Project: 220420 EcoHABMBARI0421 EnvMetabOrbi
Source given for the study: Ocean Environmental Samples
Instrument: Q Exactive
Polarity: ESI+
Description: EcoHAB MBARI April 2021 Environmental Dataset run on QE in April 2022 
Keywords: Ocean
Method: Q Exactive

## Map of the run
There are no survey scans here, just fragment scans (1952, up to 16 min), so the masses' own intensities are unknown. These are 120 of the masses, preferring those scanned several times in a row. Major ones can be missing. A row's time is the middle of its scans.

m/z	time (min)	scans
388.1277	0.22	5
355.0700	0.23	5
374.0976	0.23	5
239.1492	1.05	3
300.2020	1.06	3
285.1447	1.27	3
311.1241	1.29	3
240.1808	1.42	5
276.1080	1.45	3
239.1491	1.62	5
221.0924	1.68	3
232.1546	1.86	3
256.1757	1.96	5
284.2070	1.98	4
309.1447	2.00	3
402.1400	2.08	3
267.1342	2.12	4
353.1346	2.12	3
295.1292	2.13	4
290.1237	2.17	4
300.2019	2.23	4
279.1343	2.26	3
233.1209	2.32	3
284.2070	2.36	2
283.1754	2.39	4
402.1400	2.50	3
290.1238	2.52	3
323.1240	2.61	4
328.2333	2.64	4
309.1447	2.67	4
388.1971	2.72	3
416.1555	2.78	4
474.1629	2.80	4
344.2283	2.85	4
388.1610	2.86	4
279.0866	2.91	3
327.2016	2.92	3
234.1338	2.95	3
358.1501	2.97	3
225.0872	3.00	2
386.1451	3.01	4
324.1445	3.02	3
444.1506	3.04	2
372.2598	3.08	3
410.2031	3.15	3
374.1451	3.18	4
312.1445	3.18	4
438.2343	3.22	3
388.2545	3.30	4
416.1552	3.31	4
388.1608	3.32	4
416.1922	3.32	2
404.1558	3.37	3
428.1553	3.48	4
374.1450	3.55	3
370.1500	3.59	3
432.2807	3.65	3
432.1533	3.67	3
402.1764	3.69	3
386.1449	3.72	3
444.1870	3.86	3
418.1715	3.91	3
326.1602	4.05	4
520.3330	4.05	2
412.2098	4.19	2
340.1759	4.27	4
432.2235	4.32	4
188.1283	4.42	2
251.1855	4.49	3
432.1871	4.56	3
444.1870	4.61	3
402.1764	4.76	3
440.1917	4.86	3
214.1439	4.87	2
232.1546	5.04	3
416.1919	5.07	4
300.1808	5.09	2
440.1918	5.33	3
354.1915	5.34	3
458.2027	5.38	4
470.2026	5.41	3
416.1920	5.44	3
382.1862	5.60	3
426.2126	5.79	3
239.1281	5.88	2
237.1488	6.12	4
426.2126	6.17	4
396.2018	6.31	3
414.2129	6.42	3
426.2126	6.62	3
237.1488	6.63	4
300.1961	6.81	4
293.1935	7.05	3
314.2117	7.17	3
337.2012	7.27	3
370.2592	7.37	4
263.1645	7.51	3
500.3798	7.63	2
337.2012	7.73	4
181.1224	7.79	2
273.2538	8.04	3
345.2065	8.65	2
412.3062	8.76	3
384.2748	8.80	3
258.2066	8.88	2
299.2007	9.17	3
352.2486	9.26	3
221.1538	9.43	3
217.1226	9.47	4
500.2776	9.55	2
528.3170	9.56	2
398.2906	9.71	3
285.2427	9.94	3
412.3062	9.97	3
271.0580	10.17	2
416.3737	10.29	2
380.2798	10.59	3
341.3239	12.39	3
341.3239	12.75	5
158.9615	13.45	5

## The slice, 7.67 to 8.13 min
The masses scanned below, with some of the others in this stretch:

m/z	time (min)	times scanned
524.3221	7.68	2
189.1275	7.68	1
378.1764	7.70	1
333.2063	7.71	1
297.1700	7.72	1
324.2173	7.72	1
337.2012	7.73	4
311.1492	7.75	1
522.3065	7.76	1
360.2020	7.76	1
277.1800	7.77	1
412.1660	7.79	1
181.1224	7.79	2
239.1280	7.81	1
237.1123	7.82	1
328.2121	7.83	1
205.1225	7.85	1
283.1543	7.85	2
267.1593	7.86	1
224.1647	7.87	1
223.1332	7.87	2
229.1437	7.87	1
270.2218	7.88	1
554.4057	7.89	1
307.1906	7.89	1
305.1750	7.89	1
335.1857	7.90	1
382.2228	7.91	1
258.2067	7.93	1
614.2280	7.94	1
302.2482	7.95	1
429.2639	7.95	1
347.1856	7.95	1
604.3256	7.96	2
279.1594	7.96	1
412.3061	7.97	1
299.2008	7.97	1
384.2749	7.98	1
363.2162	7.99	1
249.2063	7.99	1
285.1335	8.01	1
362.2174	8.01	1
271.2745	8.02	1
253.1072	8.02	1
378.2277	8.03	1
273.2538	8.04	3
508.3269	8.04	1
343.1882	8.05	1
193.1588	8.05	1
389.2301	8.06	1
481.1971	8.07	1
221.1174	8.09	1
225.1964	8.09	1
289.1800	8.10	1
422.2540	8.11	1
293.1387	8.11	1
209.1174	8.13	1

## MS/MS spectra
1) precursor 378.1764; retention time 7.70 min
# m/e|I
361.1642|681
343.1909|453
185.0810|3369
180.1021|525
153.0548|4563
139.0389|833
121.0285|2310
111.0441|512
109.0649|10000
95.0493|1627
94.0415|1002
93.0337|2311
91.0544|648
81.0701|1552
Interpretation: Ion C16H28NO9+, likely [M+NH4]+ of C16H24O9; structure open. Confidence 0.87.
Peak assignments:
- 81.0701 C6H9+
- 91.0544 C7H7+
- 93.0337 C6H5O+
- 94.0415 C6H6O+•
- 95.0493 C6H7O+
- 109.0649 C7H9O+
- 111.0441 C6H7O2+
- 121.0285 C7H5O2+
- 139.0389 C7H7O3+
- 153.0548 C8H9O3+
- 180.1021 C10H14NO2+
- 185.0810 C9H13O4+

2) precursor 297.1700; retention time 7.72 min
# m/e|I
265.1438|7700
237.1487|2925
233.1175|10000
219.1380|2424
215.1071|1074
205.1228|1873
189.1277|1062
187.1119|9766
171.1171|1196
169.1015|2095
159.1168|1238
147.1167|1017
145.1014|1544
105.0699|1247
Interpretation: Ion C16H25O5+, likely [M+H]+ of C16H24O5; structure open. Confidence 0.87.
Peak assignments:
- 105.0699 C8H9+
- 145.1014 C11H13+
- 147.1167 C11H15+
- 159.1168 C12H15+
- 169.1015 C13H13+
- 171.1171 C13H15+
- 187.1119 C13H15O+
- 189.1277 C13H17O+
- 205.1228 C13H17O2+ (C3H8O3 lost)
- 215.1071 C14H15O2+
- 219.1380 C14H19O2+ (C2H6O3 lost)
- 233.1175 C14H17O3+
- 237.1487 C14H21O3+ (C2H4O2 lost)
- 265.1438 C15H21O4+ (CH4O lost)

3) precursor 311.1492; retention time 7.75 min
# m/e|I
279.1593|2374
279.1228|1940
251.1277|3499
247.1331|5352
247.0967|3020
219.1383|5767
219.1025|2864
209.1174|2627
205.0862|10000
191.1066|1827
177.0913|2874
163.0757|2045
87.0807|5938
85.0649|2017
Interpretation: Ion C16H23O6+, likely [M+H]+ of C16H22O6; structure open. Confidence 0.93.
Peak assignments:
- 85.0649 C5H9O+
- 87.0807 C5H11O+
- 163.0757 C10H11O2+
- 177.0913 C11H13O2+
- 191.1066 C12H15O2+
- 205.0862 C12H13O3+
- 209.1174 C12H17O3+
- 219.1025 C13H15O3+ (C3H8O3 lost)
- 219.1383 C14H19O2+ (C2H4O4 lost)
- 247.0967 C14H15O4+
- 247.1331 C15H19O3+ (CH2O2 + H2O lost)
- 251.1277 C14H19O4+ (C2H4O2 lost)
- 279.1228 C15H19O5+ (CH4O lost)
Possible structures for C16H22O6 [M+H]+ (probability):
- COC(=O)CCc1oc(CCCC(C)=O)c(C)c1C(=O)OC (14%)
- trimethyl 6,7-dimethylidenecyclooctane-1,1,4-tricarboxylate, C=C1CC(C(=O)OC)CCC(C(=O)OC)(C(=O)OC)CC1=C (3%)
- not listed (83%)

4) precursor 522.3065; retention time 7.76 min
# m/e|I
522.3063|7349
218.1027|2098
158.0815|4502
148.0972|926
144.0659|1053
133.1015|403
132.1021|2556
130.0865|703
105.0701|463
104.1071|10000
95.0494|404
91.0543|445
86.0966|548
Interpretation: Tentative composition C28H44NO8+. Confidence 0.54.
Peak assignments:
- 86.0966 C5H12N+
- 91.0543 C7H7+
- 95.0494 C6H7O+
- 104.1071 C5H14NO+
- 105.0701 C8H9+
- 130.0865 C6H12NO2+
- 132.1021 C6H14NO2+
- 133.1015 C10H13+
- 144.0659 C6H10NO3+
- 148.0972 C6H14NO3+
- 158.0815 C7H12NO3+
- 218.1027 C9H16NO5+
- 522.3063 C28H44NO8+ precursor

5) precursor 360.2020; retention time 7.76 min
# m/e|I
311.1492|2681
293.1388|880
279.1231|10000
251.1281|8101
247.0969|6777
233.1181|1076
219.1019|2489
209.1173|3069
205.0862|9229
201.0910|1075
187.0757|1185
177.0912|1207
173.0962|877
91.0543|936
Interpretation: Probably not a sample metabolite as such: calcium adduct ion, CaC12H33N4O4Na+. Confidence 0.62.

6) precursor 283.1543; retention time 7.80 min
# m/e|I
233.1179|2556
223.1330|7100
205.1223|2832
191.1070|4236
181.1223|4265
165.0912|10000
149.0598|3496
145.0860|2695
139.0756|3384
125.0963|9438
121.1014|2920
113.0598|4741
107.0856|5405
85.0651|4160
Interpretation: Ion C15H23O5+, likely [M+H]+ of C15H22O5; structure open. Confidence 0.79.
Peak assignments:
- 85.0651 C5H9O+
- 107.0856 C8H11+
- 113.0598 C6H9O2+
- 121.1014 C9H13+
- 125.0963 C8H13O+
- 139.0756 C8H11O2+
- 145.0860 C7H13O3+
- 149.0598 C9H9O2+
- 165.0912 C10H13O2+
- 181.1223 C11H17O2+
- 191.1070 C12H15O2+ (C3H8O3 lost)
- 205.1223 C13H17O2+ (C2H6O3 lost)
- 223.1330 C13H19O3+ (C2H4O2 lost)
- 233.1179 C14H17O3+

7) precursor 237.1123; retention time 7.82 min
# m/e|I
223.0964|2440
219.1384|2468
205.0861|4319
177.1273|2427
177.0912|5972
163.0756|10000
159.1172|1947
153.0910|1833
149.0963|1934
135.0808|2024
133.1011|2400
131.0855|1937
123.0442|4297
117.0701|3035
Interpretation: The ion is C13H17O4+. Confidence 1.00.
Peak assignments:
- 117.0701 C9H9+
- 123.0442 C7H7O2+
- 131.0855 C10H11+
- 133.1011 C10H13+
- 135.0808 C9H11O+
- 149.0963 C10H13O+ (C3H4O3 lost)
- 153.0910 C9H13O2+ (C4H4O2 lost)
- 159.1172 C12H15+ (CH2O4 lost)
- 163.0756 C10H11O2+ (C3H6O2 lost)
- 177.0912 C11H13O2+ (C2H4O2 lost)
- 205.0861 C12H13O3+ (CH4O lost)
- 223.0964 C12H15O4+ (CH2 lost)

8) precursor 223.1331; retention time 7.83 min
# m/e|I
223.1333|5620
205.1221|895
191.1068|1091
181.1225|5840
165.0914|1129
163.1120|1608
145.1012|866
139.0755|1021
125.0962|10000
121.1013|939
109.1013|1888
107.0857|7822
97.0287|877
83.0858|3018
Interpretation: The ion is C13H19O3+. Confidence 1.00.
Peak assignments:
- 83.0858 C6H11+
- 97.0287 C5H5O2+
- 107.0857 C8H11+
- 109.1013 C8H13+
- 121.1013 C9H13+
- 125.0962 C8H13O+ (C5H6O2 lost)
- 139.0755 C8H11O2+ (C5H8O lost)
- 145.1012 C11H13+ (C2H6O3 lost)
- 163.1120 C11H15O+ (C2H4O2 lost)
- 165.0914 C10H13O2+ (C3H6O lost)
- 181.1225 C11H17O2+ (C2H2O lost)
- 191.1068 C12H15O2+ (CH4O lost)
- 205.1221 C13H17O2+ (H2O lost)
- 223.1333 C13H19O3+ precursor

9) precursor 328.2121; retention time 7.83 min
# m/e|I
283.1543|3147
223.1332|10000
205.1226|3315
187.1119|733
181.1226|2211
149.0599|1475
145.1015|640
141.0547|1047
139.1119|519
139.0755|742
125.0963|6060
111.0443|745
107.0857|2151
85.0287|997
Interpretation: Ion C17H30NO5+, likely [M+NH4]+ of C17H26O5; structure open. Confidence 0.86.
Peak assignments:
- 85.0287 C4H5O2+
- 107.0857 C8H11+
- 111.0443 C6H7O2+
- 125.0963 C8H13O+
- 139.0755 C8H11O2+
- 139.1119 C9H15O+
- 141.0547 C7H9O3+
- 145.1015 C11H13+
- 149.0599 C9H9O2+
- 181.1226 C11H17O2+
- 223.1332 C13H19O3+
- 283.1543 C15H23O5+ (C2H7N lost)

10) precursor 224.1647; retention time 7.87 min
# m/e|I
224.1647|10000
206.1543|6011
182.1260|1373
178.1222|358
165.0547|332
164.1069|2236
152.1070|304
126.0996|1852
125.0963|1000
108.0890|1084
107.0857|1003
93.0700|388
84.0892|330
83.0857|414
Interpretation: Ion C13H22NO2+, likely [M+H]+ of C13H21NO2; structure open. Confidence 0.89.
Peak assignments:
- 83.0857 C6H11+
- 93.0700 C7H9+
- 107.0857 C8H11+
- 125.0963 C8H13O+ (C5H9NO lost)
- 152.1070 C9H14NO+ (C4H8O lost)
- 164.1069 C10H14NO+ (C3H8O lost)
- 178.1222 C11H16NO+ (C2H6O lost)
- 206.1543 C13H20NO+ (H2O lost)
- 224.1647 C13H22NO2+ precursor
Possible structures for C13H21NO2 [M+H]+ (probability):
- CC(C)C=C1CC(C)(O)C2CCCN2C1=O (5%)
- CC12CCC(C(=CNCCO)C1=O)C2(C)C (in silico) (5%)
- not listed (90%)

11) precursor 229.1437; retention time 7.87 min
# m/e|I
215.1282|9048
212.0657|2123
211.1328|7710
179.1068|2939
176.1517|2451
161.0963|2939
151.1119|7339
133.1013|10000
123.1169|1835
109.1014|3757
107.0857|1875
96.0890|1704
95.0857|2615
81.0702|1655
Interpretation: Ion C12H21O4+, likely [M+H]+ of C12H20O4; structure open. Confidence 0.95.
Peak assignments:
- 81.0702 C6H9+
- 95.0857 C7H11+
- 107.0857 C8H11+
- 109.1014 C8H13+
- 123.1169 C9H15+
- 133.1013 C10H13+
- 151.1119 C10H15O+ (C2H6O3 lost)
- 161.0963 C11H13O+
- 179.1068 C11H15O2+
- 211.1328 C12H19O3+ (H2O lost)
- 215.1282 C11H19O4+ (CH2 lost)

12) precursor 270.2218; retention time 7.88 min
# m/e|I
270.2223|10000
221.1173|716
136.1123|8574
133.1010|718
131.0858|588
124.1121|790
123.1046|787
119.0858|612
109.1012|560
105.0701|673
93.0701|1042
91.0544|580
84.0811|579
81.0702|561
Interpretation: Ion C19H28N+, likely [M+H]+ of C19H27N; structure open. Confidence 0.78.
Peak assignments:
- 81.0702 C6H9+
- 84.0811 C5H10N+
- 91.0544 C7H7+
- 93.0701 C7H9+
- 105.0701 C8H9+
- 109.1012 C8H13+
- 119.0858 C9H11+
- 124.1121 C8H14N+
- 131.0858 C10H11+
- 133.1010 C10H13+
- 136.1123 C9H14N+
- 270.2223 C19H28N+ precursor

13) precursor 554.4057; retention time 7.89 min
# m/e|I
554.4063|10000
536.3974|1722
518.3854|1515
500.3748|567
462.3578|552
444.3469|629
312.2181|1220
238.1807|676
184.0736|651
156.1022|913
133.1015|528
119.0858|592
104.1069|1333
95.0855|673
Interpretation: Mass differences fit 2 H2O to 518.3854, 3 H2O to 500.3748. By mass alone: 156.1022 C8H14NO2+, 133.1015 C10H13+, 119.0858 C9H11+, 104.1069 C5H14NO+, 95.0855 C7H11+. Often a marker: 104.1069 (choline); isomers are possible.

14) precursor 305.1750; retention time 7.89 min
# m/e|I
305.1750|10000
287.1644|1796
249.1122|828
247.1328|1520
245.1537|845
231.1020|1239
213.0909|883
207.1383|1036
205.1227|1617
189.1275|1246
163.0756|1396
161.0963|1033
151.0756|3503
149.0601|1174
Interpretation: The ion is C18H25O4+. Confidence 0.98.
Peak assignments:
- 149.0601 C9H9O2+
- 151.0756 C9H11O2+
- 161.0963 C11H13O+
- 163.0756 C10H11O2+
- 189.1275 C13H17O+
- 205.1227 C13H17O2+
- 207.1383 C13H19O2+ (C5H6O2 lost)
- 231.1020 C14H15O3+ (C4H10O lost)
- 245.1537 C16H21O2+ (C2H4O2 lost)
- 247.1328 C15H19O3+ (C3H6O lost)
- 249.1122 C14H17O4+ (C4H8 lost)
- 287.1644 C18H23O3+ (H2O lost)
- 305.1750 C18H25O4+ precursor

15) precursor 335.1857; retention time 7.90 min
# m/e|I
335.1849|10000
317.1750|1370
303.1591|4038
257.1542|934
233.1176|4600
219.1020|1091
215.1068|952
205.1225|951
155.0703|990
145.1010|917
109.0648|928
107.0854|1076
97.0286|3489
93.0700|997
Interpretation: The ion is C19H27O5+. Confidence 0.99.
Peak assignments:
- 93.0700 C7H9+
- 97.0286 C5H5O2+
- 107.0854 C8H11+
- 109.0648 C7H9O+
- 145.1010 C11H13+
- 155.0703 C8H11O3+
- 205.1225 C13H17O2+
- 215.1068 C14H15O2+
- 219.1020 C13H15O3+
- 233.1176 C14H17O3+
- 257.1542 C17H21O2+ (C2H6O3 lost)
- 303.1591 C18H23O4+ (CH4O lost)
- 317.1750 C19H25O4+ (H2O lost)
- 335.1849 C19H27O5+ precursor

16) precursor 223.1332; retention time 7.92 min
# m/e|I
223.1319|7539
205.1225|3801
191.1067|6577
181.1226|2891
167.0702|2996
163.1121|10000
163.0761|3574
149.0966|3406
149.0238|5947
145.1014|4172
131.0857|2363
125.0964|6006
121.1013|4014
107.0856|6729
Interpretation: The ion is C13H19O3+. Confidence 1.00.
Peak assignments:
- 107.0856 C8H11+
- 121.1013 C9H13+
- 125.0964 C8H13O+ (C5H6O2 lost)
- 131.0857 C10H11+ (C3H8O3 lost)
- 145.1014 C11H13+ (C2H6O3 lost)
- 149.0966 C10H13O+ (C3H6O2 lost)
- 163.0761 C10H11O2+ (C3H8O lost)
- 163.1121 C11H15O+ (C2H4O2 lost)
- 167.0702 C9H11O3+ (C4H8 lost)
- 181.1226 C11H17O2+ (C2H2O lost)
- 191.1067 C12H15O2+ (CH4O lost)
- 205.1225 C13H17O2+ (H2O lost)
- 223.1319 C13H19O3+ precursor

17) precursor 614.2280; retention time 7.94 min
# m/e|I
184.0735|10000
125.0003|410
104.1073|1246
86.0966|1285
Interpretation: By mass alone: 104.1073 C5H14NO+, 86.0966 C5H12N+.

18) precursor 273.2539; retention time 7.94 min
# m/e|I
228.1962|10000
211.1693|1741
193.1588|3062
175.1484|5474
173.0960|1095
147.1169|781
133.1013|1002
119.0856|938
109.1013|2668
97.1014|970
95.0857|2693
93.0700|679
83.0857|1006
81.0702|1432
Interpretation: Mass differences fit C2H7N to 228.1962. By mass alone: 109.1013 C8H13+, 97.1014 C7H13+, 95.0857 C7H11+, 83.0857 C6H11+, 81.0702 C6H9+. Formula candidates: C15H33N2O2+ 0.17.

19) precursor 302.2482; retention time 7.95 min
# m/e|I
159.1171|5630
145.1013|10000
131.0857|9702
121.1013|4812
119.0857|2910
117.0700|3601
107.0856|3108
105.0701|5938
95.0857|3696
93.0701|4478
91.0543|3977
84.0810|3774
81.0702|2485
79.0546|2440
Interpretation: The ion is C20H32NO+. Confidence 0.99.
Peak assignments:
- 79.0546 C6H7+
- 81.0702 C6H9+
- 84.0810 C5H10N+
- 91.0543 C7H7+
- 93.0701 C7H9+
- 95.0857 C7H11+
- 105.0701 C8H9+
- 107.0856 C8H11+
- 117.0700 C9H9+
- 119.0857 C9H11+
- 121.1013 C9H13+
- 131.0857 C10H11+
- 145.1013 C11H13+
- 159.1171 C12H15+

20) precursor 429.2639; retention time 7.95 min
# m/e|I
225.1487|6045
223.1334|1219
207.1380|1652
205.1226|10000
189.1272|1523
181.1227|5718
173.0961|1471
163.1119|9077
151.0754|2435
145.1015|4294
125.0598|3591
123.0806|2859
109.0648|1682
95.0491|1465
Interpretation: Tentative composition C26H37O5+. Confidence 0.65.
Peak assignments:
- 95.0491 C6H7O+
- 109.0648 C7H9O+
- 123.0806 C8H11O+
- 125.0598 C7H9O2+
- 145.1015 C11H13+
- 151.0754 C9H11O2+
- 163.1119 C11H15O+
- 173.0961 C12H13O+
- 181.1227 C11H17O2+
- 189.1272 C13H17O+
- 205.1226 C13H17O2+
- 207.1380 C13H19O2+
- 223.1334 C13H19O3+
- 225.1487 C13H21O3+

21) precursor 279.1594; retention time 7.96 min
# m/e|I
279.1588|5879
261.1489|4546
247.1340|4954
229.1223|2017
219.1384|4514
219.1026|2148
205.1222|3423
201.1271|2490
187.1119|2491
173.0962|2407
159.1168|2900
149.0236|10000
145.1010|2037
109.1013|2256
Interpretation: Ion C16H23O4+, likely [M+H]+ of C16H22O4; structure open. Confidence 0.83.
Peak assignments:
- 109.1013 C8H13+
- 145.1010 C11H13+
- 149.0236 C8H5O3+
- 159.1168 C12H15+
- 173.0962 C12H13O+
- 187.1119 C13H15O+ (C3H8O3 lost)
- 201.1271 C14H17O+ (C2H6O3 lost)
- 205.1222 C13H17O2+ (C3H6O2 lost)
- 219.1026 C13H15O3+ (C3H8O lost)
- 219.1384 C14H19O2+ (C2H4O2 lost)
- 229.1223 C15H17O2+
- 247.1340 C15H19O3+ (CH4O lost)
- 261.1489 C16H21O3+ (H2O lost)
- 279.1588 C16H23O4+ precursor
Possible structures for C16H22O4 [M+H]+ (probability):
- COC12CC(C)=CCCC(C)C(=O)CC1=C(C)C(=O)O2 (6%)
- Alpiniaterpene A, C=C1CCC(C(C)C(=O)O)C2C=C(C(=O)OC)CCC12 (5%)
- not listed (89%)

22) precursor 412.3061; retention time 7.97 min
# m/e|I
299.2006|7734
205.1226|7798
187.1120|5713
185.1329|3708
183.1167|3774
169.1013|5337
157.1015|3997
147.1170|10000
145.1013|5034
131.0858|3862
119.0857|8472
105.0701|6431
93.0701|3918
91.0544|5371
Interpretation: The ion is C23H42NO5+. Confidence 0.99.
Peak assignments:
- 91.0544 C7H7+
- 93.0701 C7H9+
- 105.0701 C8H9+
- 119.0857 C9H11+
- 131.0858 C10H11+
- 145.1013 C11H13+
- 147.1170 C11H15+
- 157.1015 C12H13+
- 169.1013 C13H13+
- 183.1167 C14H15+
- 185.1329 C14H17+
- 187.1120 C13H15O+
- 205.1226 C13H17O2+
- 299.2006 C20H27O2+

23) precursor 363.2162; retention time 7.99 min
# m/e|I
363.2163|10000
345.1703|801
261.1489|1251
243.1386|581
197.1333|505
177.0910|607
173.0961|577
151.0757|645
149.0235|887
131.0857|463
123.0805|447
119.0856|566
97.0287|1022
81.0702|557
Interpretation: Ion C21H31O5+, likely [M+H]+ of C21H30O5; structure open. A better scan would help confirm this. Confidence 0.74.
Peak assignments:
- 81.0702 C6H9+
- 97.0287 C5H5O2+
- 119.0856 C9H11+
- 123.0805 C8H11O+
- 131.0857 C10H11+
- 149.0235 C8H5O3+
- 151.0757 C9H11O2+
- 173.0961 C12H13O+
- 177.0910 C11H13O2+
- 197.1333 C15H17+
- 243.1386 C16H19O2+
- 261.1489 C16H21O3+
- 363.2163 C21H31O5+ precursor
Possible structures for C21H30O5 [M+H]+ (probability):
- ludongnin G, COC1OCC2(C)CCCC3(COC(=O)C45CC(CCC43)C(C)C5=O)C12 (5%)
- COC1C=C(CCC2(C)C(C)CCC3(C)C(C(=O)O)=CCCC32)C(=O)O1 (4%)
- COC1CC2C3(C)CCC(OC3=O)C2(C)C23CCC(C(C)C)(C=C12)OO3 (3%)
- not listed (88%)

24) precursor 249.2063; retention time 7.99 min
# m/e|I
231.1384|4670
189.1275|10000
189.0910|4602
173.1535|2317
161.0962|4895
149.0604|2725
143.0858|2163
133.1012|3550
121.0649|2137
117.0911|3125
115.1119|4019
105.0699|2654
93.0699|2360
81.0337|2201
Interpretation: The ion is C13H29O4+. A better scan would help confirm this.

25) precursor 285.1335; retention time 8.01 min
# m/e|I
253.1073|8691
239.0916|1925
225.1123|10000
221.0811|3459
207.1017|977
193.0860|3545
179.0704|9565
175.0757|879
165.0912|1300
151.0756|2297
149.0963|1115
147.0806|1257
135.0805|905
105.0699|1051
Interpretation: Ion C14H21O6+, likely [M+H]+ of C14H20O6; structure open. Confidence 0.99.
Peak assignments:
- 105.0699 C8H9+
- 135.0805 C9H11O+
- 147.0806 C10H11O+
- 149.0963 C10H13O+
- 151.0756 C9H11O2+
- 165.0912 C10H13O2+
- 175.0757 C11H11O2+
- 179.0704 C10H11O3+
- 193.0860 C11H13O3+ (C3H8O3 lost)
- 207.1017 C12H15O3+ (C2H6O3 lost)
- 221.0811 C12H13O4+
- 225.1123 C12H17O4+ (C2H4O2 lost)
- 239.0916 C12H15O5+ (C2H6O lost)
- 253.1073 C13H17O5+ (CH4O lost)

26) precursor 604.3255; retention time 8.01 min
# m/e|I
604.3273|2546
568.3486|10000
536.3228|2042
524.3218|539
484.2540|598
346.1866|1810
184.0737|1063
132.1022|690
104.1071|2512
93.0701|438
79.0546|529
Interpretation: Mass differences fit HCl to 568.3486. By mass alone: 132.1022 C6H14NO2+, 104.1071 C5H14NO+, 79.0546 C6H7+. Often a marker: 104.1071 (choline); isomers are possible.

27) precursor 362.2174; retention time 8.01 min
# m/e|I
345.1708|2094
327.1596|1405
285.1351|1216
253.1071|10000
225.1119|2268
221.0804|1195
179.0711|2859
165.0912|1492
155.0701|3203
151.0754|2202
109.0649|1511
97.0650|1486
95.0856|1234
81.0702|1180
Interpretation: Tentative composition C17H32NO7+. Another ion of the same compound would help confirm this. Confidence 0.69.
Peak assignments:
- 81.0702 C6H9+
- 95.0856 C7H11+
- 97.0650 C6H9O+
- 109.0649 C7H9O+
- 151.0754 C9H11O2+
- 155.0701 C8H11O3+
- 165.0912 C10H13O2+
- 179.0711 C10H11O3+

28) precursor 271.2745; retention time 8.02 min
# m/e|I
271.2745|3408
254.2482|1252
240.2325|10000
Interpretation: Tentatively N-[3-(methylamino)propyl]dodecanamide, CCCCCCCCCCCC(=O)NCCCNC or a related isomer (C16H34N2O, [M+H]+). Confidence 0.65.
Peak assignments:
- 240.2325 C15H30NO+ (CH5N lost)
- 254.2482 C16H32NO+ (NH3 lost)
- 271.2745 C16H35N2O+ precursor

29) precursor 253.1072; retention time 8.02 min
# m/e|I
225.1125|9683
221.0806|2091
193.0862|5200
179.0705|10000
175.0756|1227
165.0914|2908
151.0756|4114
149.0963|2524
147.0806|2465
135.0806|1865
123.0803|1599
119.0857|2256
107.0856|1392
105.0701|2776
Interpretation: The ion is C13H17O5+. Confidence 1.00.
Peak assignments:
- 105.0701 C8H9+
- 107.0856 C8H11+
- 119.0857 C9H11+
- 123.0803 C8H11O+
- 135.0806 C9H11O+
- 147.0806 C10H11O+
- 149.0963 C10H13O+
- 151.0756 C9H11O2+
- 165.0914 C10H13O2+ (C3H4O3 lost)
- 175.0756 C11H11O2+ (C2H6O3 lost)
- 179.0705 C10H11O3+ (C3H6O2 lost)
- 193.0862 C11H13O3+ (C2H4O2 lost)
- 221.0806 C12H13O4+ (CH4O lost)
- 225.1125 C12H17O4+ (CO lost)

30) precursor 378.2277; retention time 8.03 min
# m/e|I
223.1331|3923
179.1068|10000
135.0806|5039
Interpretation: [M+NH4]+ of C21H28O5, probably CC(C)(c1ccc(OCCO)cc1)c1ccc(OCCOCCO)cc1. Confidence 0.81. Likely class: Benzene and substituted derivatives.
Peak assignments:
- 135.0806 C9H11O+
- 179.1068 C11H15O2+ from *C(C)(C)c1ccc(OCCO)cc1
- 223.1331 C13H19O3+ from *C(C)(C)c1ccc(OCCOCCO)cc1
Possible structures for C21H28O5 [M+NH4]+ (probability):
- CC(C)(c1ccc(OCCO)cc1)c1ccc(OCCOCCO)cc1 (81%)
- not listed (19%)

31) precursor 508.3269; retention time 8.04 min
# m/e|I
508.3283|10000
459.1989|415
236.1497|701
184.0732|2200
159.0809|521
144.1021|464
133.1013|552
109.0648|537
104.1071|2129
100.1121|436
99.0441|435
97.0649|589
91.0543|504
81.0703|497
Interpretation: Formula candidates: C28H46NO7+ 0.61. Under C28H46NO7+: fragment formulas: 236.1497 C10H22NO5+, 159.0809 C11H11O+, 144.1021 C7H14NO2+, 133.1013 C10H13+, 109.0648 C7H9O+, 104.1071 C5H14NO+, 100.1121 C6H14N+, 99.0441 C5H7O2+, 97.0649 C6H9O+, 91.0543 C7H7+, 81.0703 C6H9+.

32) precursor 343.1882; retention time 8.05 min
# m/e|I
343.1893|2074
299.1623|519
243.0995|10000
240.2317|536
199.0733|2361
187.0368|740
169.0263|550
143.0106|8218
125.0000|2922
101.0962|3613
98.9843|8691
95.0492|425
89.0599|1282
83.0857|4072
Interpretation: [M+H]+ of C14H31O7P; best candidate, uncertain: bis(2-butoxyethyl) 2-hydroxyethyl phosphate, CCCCOCCOP(=O)(OCCO)OCCOCCCC. Confidence 0.62. Likely class: Organic phosphoric acids and derivatives.
Peak assignments:
- 83.0857 C6H11+
- 89.0599 C4H9O2+
- 95.0492 C6H7O+
- 98.9843 H4O4P+
- 101.0962 C6H13O+
- 125.0000 C2H6O4P+
- 143.0106 C2H8O5P+
- 169.0263 C4H10O5P+
- 187.0368 C4H12O6P+
- 199.0733 C6H16O5P+
- 243.0995 C8H20O6P+
- 299.1623 C12H28O6P+ (C2H4O lost)
- 343.1893 C14H32O7P+ precursor
Possible structures for C14H31O7P [M+H]+ (probability):
- bis(2-butoxyethyl) 2-hydroxyethyl phosphate, CCCCOCCOP(=O)(OCCO)OCCOCCCC (62%)
- CCCCOCCOCCOP(=O)(O)OCCOCCCC (in silico) (5%)
- not listed (33%)

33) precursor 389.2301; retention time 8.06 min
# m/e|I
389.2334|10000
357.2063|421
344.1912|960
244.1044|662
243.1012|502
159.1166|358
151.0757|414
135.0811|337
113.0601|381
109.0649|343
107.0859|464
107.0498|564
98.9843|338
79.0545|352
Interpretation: By mass alone: 151.0757 C9H11O2+, 135.0811 C9H11O+, 113.0601 C6H9O2+, 109.0649 C7H9O+, 107.0859 C8H11+, 79.0545 C6H7+.

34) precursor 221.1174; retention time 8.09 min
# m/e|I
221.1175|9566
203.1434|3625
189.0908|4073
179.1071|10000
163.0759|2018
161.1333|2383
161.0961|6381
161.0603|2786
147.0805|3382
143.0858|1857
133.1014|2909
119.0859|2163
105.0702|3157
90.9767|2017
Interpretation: The ion is C13H17O3+. Confidence 1.00.
Peak assignments:
- 105.0702 C8H9+
- 119.0859 C9H11+
- 133.1014 C10H13+ (C3H4O3 lost)
- 143.0858 C11H11+ (C2H6O3 lost)
- 147.0805 C10H11O+ (C3H6O2 lost)
- 161.0603 C10H9O2+ (C3H8O lost)
- 161.0961 C11H13O+ (C2H4O2 lost)
- 163.0759 C10H11O2+ (C3H6O lost)
- 179.1071 C11H15O2+ (C2H2O lost)
- 189.0908 C12H13O2+ (CH4O lost)
- 221.1175 C13H17O3+ precursor

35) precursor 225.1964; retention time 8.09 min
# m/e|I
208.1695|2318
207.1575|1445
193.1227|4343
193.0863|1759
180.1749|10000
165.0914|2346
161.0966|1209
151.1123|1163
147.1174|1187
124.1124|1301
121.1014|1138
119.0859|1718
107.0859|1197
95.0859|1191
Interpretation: The ion is C13H25N2O+. A better scan would help confirm this. Confidence 0.96.
Peak assignments:
- 95.0859 C7H11+
- 107.0859 C8H11+
- 119.0859 C9H11+
- 121.1014 C9H13+
- 124.1124 C8H14N+
- 147.1174 C11H15+
- 151.1123 C10H15O+ (C3H10N2 lost)
- 180.1749 C12H22N+ (CH3NO lost)
- 208.1695 C13H22NO+ (NH3 lost)

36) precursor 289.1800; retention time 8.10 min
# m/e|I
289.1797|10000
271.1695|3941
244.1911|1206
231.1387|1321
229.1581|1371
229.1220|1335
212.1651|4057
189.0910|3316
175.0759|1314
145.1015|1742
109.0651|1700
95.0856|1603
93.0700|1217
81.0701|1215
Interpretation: The ion is C18H25O3+. Confidence 0.98.
Peak assignments:
- 81.0701 C6H9+
- 93.0700 C7H9+
- 95.0856 C7H11+
- 109.0651 C7H9O+
- 145.1015 C11H13+
- 175.0759 C11H11O2+
- 189.0910 C12H13O2+
- 229.1220 C15H17O2+ (C3H8O lost)
- 229.1581 C16H21O+ (C2H4O2 lost)
- 231.1387 C15H19O2+ (C3H6O lost)
- 271.1695 C18H23O2+ (H2O lost)
- 289.1797 C18H25O3+ precursor

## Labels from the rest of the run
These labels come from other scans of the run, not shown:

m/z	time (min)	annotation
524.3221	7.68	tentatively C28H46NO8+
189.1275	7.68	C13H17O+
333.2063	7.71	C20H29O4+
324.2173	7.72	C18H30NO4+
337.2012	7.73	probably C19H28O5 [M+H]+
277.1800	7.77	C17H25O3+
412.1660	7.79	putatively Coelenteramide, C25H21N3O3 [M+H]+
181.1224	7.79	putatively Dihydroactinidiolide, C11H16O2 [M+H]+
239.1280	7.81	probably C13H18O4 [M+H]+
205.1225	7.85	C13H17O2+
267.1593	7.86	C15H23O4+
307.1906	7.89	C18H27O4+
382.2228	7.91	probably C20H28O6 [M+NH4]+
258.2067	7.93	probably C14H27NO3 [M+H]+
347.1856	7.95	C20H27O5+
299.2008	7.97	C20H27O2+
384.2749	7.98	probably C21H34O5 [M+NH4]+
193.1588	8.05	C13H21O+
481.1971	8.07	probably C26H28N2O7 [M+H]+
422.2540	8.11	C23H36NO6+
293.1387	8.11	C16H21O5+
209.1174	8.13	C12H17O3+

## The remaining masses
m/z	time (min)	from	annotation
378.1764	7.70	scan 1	probably C16H24O9 [M+NH4]+
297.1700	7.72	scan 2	probably C16H24O5 [M+H]+
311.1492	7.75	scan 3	probably C16H22O6 [M+H]+
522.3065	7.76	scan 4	tentatively C28H44NO8+
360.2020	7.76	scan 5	probably a calcium adduct ion
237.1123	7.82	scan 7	C13H17O4+
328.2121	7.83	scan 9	probably C17H26O5 [M+NH4]+
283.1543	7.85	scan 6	probably C15H22O5 [M+H]+
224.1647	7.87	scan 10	probably C13H21NO2 [M+H]+
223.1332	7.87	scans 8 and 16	C13H19O3+
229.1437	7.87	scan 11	probably C12H20O4 [M+H]+
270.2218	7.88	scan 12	probably C19H27N [M+H]+
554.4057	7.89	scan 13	unknown
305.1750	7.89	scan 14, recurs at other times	C18H25O4+ (perhaps background, or a peak's tail)
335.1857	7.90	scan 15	C19H27O5+
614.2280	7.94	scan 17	unknown
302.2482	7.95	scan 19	C20H32NO+
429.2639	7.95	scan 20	tentatively C26H37O5+
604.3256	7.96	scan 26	unknown
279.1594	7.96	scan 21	probably C16H22O4 [M+H]+
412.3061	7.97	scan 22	C23H42NO5+
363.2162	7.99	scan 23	probably C21H30O5 [M+H]+
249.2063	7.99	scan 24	probably C13H29O4+
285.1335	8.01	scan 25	probably C14H20O6 [M+H]+
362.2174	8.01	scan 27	tentatively C17H32NO7+
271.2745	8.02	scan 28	tentatively N-[3-(methylamino)propyl]dodecanamide or an isomer, C16H34N2O [M+H]+, usually a lab contaminant
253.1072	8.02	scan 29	C13H17O5+
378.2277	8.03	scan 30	likely CC(C)(c1ccc(OCCO)cc1)c1ccc(OCCOCCO)cc1, C21H28O5 [M+NH4]+, usually a lab contaminant
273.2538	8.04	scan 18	unknown
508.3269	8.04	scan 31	unknown
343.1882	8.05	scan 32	tentatively bis(2-butoxyethyl) 2-hydroxyethyl phosphate, C14H31O7P [M+H]+, usually a lab contaminant
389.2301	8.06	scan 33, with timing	probably [M+Na]+ of the molecule that gives 384.2749 (C21H34O5)
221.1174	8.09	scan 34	C13H17O3+
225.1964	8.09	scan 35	probably C13H25N2O+
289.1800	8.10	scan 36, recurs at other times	C18H25O3+ (perhaps background, or a peak's tail)

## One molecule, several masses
- At 7.98 min, 2 masses probably come from one molecule, C21H34O5: 384.2749 [M+NH4]+ and 389.2301 [M+Na]+.